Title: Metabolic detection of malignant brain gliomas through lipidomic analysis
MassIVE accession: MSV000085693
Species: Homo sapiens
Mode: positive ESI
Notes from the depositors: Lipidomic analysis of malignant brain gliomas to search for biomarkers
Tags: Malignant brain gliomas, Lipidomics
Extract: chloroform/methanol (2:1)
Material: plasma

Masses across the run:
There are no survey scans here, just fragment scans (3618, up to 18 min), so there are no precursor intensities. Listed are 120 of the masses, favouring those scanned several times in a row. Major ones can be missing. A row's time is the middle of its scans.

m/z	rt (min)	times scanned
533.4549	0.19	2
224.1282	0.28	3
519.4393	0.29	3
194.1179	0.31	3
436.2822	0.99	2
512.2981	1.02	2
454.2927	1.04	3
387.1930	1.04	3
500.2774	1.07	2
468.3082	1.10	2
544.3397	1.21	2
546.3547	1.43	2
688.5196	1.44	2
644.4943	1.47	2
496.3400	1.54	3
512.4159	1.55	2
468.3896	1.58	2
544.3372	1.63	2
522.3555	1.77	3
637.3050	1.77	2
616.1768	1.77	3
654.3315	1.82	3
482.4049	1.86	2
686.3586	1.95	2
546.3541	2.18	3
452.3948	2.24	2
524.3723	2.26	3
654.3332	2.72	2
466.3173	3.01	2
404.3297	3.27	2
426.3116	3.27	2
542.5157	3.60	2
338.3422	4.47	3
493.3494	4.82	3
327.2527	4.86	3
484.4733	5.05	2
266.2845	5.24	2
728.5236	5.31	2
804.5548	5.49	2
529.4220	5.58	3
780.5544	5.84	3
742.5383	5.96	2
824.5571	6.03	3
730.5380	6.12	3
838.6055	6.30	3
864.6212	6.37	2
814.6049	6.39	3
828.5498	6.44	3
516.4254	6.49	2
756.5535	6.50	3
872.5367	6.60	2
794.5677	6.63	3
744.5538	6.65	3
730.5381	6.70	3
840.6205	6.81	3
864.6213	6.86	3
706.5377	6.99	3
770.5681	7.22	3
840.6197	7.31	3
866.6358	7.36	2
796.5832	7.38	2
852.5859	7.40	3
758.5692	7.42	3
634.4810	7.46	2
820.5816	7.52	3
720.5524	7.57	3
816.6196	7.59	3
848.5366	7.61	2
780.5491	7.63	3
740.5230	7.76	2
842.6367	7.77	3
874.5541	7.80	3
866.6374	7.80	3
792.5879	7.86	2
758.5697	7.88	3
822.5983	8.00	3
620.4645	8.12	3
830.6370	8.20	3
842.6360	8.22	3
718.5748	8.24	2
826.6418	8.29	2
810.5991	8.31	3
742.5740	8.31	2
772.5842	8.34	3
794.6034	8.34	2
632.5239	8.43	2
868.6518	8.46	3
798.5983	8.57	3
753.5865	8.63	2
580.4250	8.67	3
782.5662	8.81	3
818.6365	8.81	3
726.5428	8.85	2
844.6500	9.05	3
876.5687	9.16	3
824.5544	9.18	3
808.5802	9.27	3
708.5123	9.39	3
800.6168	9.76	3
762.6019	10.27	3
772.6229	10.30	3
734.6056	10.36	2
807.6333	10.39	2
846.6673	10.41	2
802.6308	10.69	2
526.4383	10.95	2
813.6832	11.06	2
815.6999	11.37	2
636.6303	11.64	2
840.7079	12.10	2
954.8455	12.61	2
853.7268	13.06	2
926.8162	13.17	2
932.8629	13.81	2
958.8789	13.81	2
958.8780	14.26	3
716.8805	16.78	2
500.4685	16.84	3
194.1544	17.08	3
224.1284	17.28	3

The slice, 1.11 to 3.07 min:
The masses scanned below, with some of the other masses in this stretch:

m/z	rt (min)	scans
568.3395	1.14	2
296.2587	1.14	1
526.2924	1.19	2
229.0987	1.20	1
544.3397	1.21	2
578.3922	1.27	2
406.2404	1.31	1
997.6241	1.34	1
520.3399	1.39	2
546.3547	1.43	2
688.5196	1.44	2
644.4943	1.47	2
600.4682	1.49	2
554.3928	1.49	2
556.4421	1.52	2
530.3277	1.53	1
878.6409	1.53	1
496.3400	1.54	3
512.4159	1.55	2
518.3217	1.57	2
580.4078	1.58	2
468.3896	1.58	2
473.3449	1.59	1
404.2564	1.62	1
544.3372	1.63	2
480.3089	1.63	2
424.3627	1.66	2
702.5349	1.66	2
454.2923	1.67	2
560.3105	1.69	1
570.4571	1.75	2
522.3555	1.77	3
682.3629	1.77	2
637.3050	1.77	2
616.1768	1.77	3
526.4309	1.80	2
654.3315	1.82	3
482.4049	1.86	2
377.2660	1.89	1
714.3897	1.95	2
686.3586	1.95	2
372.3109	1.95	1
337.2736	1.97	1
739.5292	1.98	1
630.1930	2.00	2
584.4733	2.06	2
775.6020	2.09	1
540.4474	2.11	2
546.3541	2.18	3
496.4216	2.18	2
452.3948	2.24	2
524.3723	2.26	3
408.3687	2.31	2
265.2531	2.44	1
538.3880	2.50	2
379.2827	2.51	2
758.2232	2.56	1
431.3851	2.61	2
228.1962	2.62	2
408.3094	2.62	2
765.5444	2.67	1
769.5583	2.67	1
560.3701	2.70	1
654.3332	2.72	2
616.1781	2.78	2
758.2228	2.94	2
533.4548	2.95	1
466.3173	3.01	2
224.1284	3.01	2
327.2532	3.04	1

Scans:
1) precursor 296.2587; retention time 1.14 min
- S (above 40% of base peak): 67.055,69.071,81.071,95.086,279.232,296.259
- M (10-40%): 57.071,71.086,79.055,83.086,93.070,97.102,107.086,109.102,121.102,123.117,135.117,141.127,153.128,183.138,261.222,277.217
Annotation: The ion is C18H34NO2+.
Peak assignments:
- 296.259: C18H34NO2+ (precursor)
- 261.222: C18H29O+ (H2O + NH3 lost)
- 183.138: C11H19O2+
- 153.128: C10H17O+
- 141.127: C9H17O+
- 135.117: C10H15+
- 123.117: C9H15+
- 121.102: C9H13+
- 109.102: C8H13+
- 107.086: C8H11+
- 97.102: C7H13+
- 95.086: C7H11+
- 93.070: C7H9+
- 83.086: C6H11+
- 81.071: C6H9+
- 79.055: C6H7+
- 71.086: C5H11+
- 69.071: C5H9+
- 67.055: C5H7+
- 57.071: C4H9+

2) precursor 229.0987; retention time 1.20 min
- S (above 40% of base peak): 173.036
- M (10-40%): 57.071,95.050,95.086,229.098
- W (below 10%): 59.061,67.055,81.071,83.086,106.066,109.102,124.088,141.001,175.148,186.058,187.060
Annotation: C11H18O3P+; most likely C11H17O3P as [M+H]+. No structure assigned. Likely class: Benzene and substituted derivatives.
Peak assignments:
- 229.098: C11H18O3P+ (precursor)
- 173.036: C7H10O3P+ (C4H8 lost)
- 109.102: C8H13+
- 95.086: C7H11+
- 57.071: C4H9+
Candidates for C11H17O3P [M+H]+, with the chance of each:
- 0.10 (4-tert-butylphenoxy)-methylphosphinic acid, CC(C)(C)c1ccc(OP(C)(=O)O)cc1
- 0.05 [butoxy(methyl)phosphoryl]oxybenzene, CCCCOP(C)(=O)Oc1ccccc1
- 0.85 other

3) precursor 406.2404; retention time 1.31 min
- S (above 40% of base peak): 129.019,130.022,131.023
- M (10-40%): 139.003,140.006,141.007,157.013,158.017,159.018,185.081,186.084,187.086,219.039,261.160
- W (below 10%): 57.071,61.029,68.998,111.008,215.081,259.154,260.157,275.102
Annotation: Small ions: 111.008 C5H3O3+, 61.029 C2H5O2+, 57.071 C4H9+.

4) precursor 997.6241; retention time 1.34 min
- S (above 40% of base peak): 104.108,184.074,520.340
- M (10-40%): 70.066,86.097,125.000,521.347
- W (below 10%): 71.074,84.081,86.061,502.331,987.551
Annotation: Small ions: 104.108 C5H14NO+, 86.097 C5H12N+, 70.066 C4H8N+.

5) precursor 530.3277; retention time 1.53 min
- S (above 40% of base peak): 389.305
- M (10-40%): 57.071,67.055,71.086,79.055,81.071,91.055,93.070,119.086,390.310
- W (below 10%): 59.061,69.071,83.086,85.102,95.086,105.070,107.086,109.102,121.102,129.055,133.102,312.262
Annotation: Small ions: 133.102 C10H13+, 121.102 C9H13+, 119.086 C9H11+, 109.102 C8H13+, 107.086 C8H11+, 105.070 C8H9+, 95.086 C7H11+, 93.070 C7H9+, 91.055 C7H7+, 85.102 C6H13+, 83.086 C6H11+, 81.071 C6H9+, 79.055 C6H7+, 71.086 C5H11+, 69.071 C5H9+, 67.055 C5H7+, 59.061 C2H7N2+, 57.071 C4H9+.

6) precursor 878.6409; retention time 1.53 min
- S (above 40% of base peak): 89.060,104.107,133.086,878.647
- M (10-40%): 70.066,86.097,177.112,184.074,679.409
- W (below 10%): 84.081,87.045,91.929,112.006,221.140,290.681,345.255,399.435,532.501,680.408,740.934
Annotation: Small ions: 104.107 C5H14NO+, 89.060 C4H9O2+, 87.045 C4H7O2+, 86.097 C5H12N+, 70.066 C4H8N+.

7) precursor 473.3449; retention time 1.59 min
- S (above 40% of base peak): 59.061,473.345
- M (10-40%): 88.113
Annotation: The ion is C24H50NaO7+. This ion alone may not settle the call.

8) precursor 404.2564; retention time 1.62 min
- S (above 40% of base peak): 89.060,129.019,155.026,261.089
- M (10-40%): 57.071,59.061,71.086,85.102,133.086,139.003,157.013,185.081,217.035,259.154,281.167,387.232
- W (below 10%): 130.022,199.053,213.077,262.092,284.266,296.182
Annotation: The ion is C21H39ClNO4+. This scan alone may not settle the call.
Peak assignments:
- 387.232: C21H36ClO4+ (NH3 lost)
- 261.089: C12H18ClO4+
- 199.053: C10H12ClO2+
- 185.081: C9H13O4+
- 155.026: C8H8ClO+
- 129.019: C5H5O4+
- 85.102: C6H13+
- 71.086: C5H11+
- 57.071: C4H9+

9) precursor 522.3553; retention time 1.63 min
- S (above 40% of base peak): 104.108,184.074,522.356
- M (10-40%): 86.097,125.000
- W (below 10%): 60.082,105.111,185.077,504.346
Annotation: Fragments are those of a lysophosphatidylcholine. Mass fits LPC 18:1, C26H52NO7P, as [M+H]+.
Peak assignments:
- 522.356: C26H53NO7P+ (precursor)
- 504.346: C26H51NO6P+ (H2O lost)
- 184.074: C5H15NO4P+
- 125.000: C2H6O4P+
- 104.108: C5H14NO+
- 86.097: C5H12N+
- 60.082: C3H10N+

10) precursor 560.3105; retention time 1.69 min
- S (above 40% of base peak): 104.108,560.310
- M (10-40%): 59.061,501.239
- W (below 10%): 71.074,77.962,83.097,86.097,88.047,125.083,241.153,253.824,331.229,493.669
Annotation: Comes out with scan 9, and the two masses fit one molecule, C26H52NO7P, as [M+H]+ there and [M+K]+ here. Probably LPC 18:1, C26H52NO7P, as [M+K]+.
Peak assignments:
- 560.310: C26H52KNO7P+ (precursor)
- 501.239: C23H43KO7P+ (C3H9N lost)
- 104.108: C5H14NO+
- 86.097: C5H12N+

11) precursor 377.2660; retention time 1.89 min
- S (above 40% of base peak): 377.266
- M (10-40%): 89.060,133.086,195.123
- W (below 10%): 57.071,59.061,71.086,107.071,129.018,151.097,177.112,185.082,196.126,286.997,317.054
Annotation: [M+Na]+ of MG 18:2, C21H38O4. This ion alone may not settle the call.
Peak assignments:
- 377.266: C21H38NaO4+ (precursor)
- 151.097: C6H15O4+
- 129.018: C5H5O4+
- 107.071: C4H11O3+
- 57.071: C4H9+

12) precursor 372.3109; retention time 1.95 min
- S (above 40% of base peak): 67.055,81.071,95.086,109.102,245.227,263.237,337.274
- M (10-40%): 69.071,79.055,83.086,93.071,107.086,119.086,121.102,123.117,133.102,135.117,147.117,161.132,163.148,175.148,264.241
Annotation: Comes out with scan 11, and together they fit one molecule, C21H38O4, as [M+Na]+ there and [M+NH4]+ here. A weak lead: MG 18:2, C21H38O4, [M+NH4]+.
Peak assignments:
- 337.274: C21H37O3+ (H2O + NH3 lost)
- 263.237: C18H31O+
- 245.227: C18H29+
- 175.148: C13H19+
- 163.148: C12H19+
- 161.132: C12H17+
- 147.117: C11H15+
- 135.117: C10H15+
- 133.102: C10H13+
- 123.117: C9H15+
- 121.102: C9H13+
- 119.086: C9H11+
- 109.102: C8H13+
- 107.086: C8H11+
- 95.086: C7H11+
- 93.071: C7H9+
- 83.086: C6H11+
- 81.071: C6H9+
- 79.055: C6H7+
- 69.071: C5H9+
- 67.055: C5H7+

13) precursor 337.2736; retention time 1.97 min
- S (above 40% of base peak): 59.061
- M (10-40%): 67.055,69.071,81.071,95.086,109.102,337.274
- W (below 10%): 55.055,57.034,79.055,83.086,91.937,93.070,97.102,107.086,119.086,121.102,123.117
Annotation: Tentative composition C21H37O3+. This spectrum alone may not be enough to confirm it. Much of the strong signal is not assigned to this ion.

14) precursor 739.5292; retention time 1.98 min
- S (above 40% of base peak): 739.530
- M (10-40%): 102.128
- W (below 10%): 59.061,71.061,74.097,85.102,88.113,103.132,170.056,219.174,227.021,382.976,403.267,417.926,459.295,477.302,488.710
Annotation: Small ions: 170.056 C6H8N3O3+, 102.128 C6H16N+, 71.061 C3H7N2+, 59.061 C2H7N2+.

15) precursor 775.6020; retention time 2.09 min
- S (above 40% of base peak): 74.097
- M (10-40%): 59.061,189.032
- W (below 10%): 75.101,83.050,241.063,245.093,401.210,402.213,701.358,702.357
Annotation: Small ions: 74.097 C4H12N+, 59.061 C2H7N2+.

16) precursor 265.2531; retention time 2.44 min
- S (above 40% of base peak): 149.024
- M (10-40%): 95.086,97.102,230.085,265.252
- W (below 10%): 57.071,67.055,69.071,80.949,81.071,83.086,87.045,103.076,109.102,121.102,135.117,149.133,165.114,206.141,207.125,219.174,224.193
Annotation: Small ions: 149.133 C11H17+, 121.102 C9H13+, 109.102 C8H13+, 97.102 C7H13+, 95.086 C7H11+, 83.086 C6H11+, 81.071 C6H9+, 69.071 C5H9+, 67.055 C5H7+, 57.071 C4H9+.

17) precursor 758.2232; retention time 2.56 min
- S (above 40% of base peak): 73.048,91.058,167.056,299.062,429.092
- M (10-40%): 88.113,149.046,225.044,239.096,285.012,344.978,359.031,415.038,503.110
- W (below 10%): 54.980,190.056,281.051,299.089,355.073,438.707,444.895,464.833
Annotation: Likely siloxane background ion.

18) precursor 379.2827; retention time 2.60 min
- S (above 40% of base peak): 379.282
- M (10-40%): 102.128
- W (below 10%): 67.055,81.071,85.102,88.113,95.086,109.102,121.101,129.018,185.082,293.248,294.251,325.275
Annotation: Small ions: 109.102 C8H13+, 102.128 C6H16N+, 95.086 C7H11+, 85.102 C6H13+, 81.071 C6H9+, 67.055 C5H7+.

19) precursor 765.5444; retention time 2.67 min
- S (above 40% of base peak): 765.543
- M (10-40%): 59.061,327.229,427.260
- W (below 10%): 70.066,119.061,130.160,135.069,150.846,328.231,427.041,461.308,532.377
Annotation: Small ions: 130.160 C8H20N+, 119.061 C7H7N2+, 70.066 C4H8N+, 59.061 C2H7N2+.

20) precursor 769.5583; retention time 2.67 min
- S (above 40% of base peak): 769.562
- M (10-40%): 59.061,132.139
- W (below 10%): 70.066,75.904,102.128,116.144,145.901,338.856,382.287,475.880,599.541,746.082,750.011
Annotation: Small ions: 132.139 C7H18NO+, 116.144 C7H18N+, 102.128 C6H16N+, 70.066 C4H8N+, 59.061 C2H7N2+.

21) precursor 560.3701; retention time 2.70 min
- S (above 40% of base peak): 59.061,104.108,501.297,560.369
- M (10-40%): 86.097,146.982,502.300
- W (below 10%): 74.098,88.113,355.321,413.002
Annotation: A weak lead: LPC 19:0, C27H56NO7P, [M+Na]+. This scan alone may not settle the call.
Peak assignments:
- 560.369: C27H56NNaO7P+ (precursor)
- 501.297: C24H47NaO7P+ (C3H9N lost)
- 146.982: C2H5NaO4P+
- 104.108: C5H14NO+
- 88.113: C5H14N+
- 86.097: C5H12N+

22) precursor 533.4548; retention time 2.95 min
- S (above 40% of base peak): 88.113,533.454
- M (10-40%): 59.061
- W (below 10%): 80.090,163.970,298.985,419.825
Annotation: Small ions: 88.113 C5H14N+, 59.061 C2H7N2+.

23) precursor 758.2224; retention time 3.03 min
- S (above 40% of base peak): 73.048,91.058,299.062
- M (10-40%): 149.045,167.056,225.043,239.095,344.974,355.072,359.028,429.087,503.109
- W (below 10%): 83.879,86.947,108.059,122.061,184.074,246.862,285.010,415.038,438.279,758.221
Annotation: Likely siloxane background ion.

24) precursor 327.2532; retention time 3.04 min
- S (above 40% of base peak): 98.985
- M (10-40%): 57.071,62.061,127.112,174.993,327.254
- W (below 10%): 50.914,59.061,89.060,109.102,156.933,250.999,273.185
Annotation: Tentative composition C19H35O4+. Possibly formed in the source. Much of the strong signal is not assigned to this ion.

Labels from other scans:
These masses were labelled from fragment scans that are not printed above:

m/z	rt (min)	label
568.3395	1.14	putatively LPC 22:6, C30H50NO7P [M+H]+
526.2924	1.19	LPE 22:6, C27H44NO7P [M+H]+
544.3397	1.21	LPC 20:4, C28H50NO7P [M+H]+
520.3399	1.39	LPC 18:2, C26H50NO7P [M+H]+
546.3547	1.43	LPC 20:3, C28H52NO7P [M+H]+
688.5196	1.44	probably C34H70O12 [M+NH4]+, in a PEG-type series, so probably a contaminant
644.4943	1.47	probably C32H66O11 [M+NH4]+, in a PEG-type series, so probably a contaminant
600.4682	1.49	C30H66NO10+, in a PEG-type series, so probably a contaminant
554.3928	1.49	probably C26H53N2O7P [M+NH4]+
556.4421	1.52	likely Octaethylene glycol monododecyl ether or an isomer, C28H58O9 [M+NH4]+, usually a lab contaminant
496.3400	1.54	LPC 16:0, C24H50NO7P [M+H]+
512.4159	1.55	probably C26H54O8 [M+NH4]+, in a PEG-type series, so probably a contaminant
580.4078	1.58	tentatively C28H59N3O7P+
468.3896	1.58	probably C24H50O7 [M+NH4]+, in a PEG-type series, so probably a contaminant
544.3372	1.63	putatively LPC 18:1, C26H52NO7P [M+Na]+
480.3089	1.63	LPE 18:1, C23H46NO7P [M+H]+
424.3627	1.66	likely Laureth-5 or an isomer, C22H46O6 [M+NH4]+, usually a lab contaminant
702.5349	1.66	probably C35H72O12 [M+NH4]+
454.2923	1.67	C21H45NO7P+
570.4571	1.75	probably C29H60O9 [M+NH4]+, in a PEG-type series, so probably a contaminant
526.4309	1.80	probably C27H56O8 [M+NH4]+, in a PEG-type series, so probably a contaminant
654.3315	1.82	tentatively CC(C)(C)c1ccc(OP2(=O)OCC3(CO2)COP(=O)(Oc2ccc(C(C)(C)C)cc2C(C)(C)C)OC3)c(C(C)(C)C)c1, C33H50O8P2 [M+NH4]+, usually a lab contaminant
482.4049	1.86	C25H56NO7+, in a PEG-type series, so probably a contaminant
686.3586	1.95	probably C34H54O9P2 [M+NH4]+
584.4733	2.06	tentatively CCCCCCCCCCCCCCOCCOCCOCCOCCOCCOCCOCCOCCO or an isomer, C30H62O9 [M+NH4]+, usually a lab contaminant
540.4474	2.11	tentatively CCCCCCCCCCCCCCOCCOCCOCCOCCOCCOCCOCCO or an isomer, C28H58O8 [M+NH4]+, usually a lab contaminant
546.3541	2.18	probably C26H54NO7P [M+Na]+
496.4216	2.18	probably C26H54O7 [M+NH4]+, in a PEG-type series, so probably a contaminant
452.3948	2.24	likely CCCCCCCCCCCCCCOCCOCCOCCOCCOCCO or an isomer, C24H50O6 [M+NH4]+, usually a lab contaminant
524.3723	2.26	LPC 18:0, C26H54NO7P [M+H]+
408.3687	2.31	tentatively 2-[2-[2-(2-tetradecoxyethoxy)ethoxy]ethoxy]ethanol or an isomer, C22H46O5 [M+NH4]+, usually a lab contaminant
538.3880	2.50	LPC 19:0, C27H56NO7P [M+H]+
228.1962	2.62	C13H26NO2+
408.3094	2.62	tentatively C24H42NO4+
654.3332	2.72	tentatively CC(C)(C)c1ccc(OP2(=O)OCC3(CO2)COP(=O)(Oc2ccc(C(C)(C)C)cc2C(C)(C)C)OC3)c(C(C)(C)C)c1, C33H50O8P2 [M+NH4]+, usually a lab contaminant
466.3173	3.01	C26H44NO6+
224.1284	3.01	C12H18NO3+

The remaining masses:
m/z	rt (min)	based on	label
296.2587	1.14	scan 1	C18H34NO2+
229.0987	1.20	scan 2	probably C11H17O3P [M+H]+
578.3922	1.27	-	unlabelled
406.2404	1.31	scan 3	unlabelled
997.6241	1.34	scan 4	unlabelled
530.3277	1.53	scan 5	unlabelled
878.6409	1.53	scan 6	unlabelled
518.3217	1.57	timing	probably [M+Na]+ of the molecule that gives 496.3400 (LPC 16:0)
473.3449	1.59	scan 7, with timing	probably [M+Na]+ of the molecule that gives 468.3896 (C24H50O7), in a PEG-type series, so probably a contaminant
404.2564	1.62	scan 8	probably C21H39ClNO4+
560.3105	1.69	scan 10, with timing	probably [M+K]+ of the molecule that gives 522.3555 (LPC 18:1)
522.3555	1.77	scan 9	LPC 18:1, C26H52NO7P [M+H]+
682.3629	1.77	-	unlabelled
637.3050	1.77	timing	probably [M+H]+ of the molecule that gives 654.3315 (C33H50O8P2), usually a lab contaminant
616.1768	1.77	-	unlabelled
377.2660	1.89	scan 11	likely MG 18:2, C21H38O4 [M+Na]+
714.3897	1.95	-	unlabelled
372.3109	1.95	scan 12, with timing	probably [M+NH4]+ of the molecule that gives 377.2660 (likely MG 18:2)
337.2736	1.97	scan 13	tentatively C21H37O3+ (the spectrum may be mixed)
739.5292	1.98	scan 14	unlabelled
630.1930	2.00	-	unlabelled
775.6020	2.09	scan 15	unlabelled
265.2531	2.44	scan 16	unlabelled
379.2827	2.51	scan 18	unlabelled
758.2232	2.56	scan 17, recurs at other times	probably a siloxane background ion (perhaps background, or a peak's tail)
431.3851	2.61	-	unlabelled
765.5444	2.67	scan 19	unlabelled
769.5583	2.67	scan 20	unlabelled
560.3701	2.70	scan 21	tentatively LPC 19:0, C27H56NO7P [M+Na]+
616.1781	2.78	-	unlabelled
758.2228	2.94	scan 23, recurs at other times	probably a siloxane background ion (perhaps background, or a peak's tail)
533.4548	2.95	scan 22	unlabelled
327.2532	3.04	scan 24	tentatively C19H35O4+ (the spectrum may be mixed)

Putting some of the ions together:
- At 1.54 min, 2 masses probably come from one molecule, LPC 16:0 (C24H50NO7P): 496.3400 [M+H]+ and 518.3217 [M+Na]+.
- At 1.58 min, 2 masses probably come from one molecule, C24H50O7, in a PEG-type series, so probably a contaminant: 468.3896 [M+NH4]+ and 473.3449 [M+Na]+.
- At 1.77 min, 2 masses probably come from one molecule, LPC 18:1 (C26H52NO7P): 522.3555 [M+H]+ and 560.3105 [M+K]+.
- At 1.82 min, 2 masses probably come from one molecule, tentatively CC(C)(C)c1ccc(OP2(=O)OCC3(CO2)COP(=O)(Oc2ccc(C(C)(C)C)cc2C(C)(C)C)OC3)c(C(C)(C)C)c1 (C33H50O8P2), usually a lab contaminant: 654.3315 [M+NH4]+ and 637.3050 [M+H]+.
- At 1.89 min, 2 masses probably come from one molecule, likely MG 18:2 (C21H38O4): 377.2660 [M+Na]+ and 372.3109 [M+NH4]+.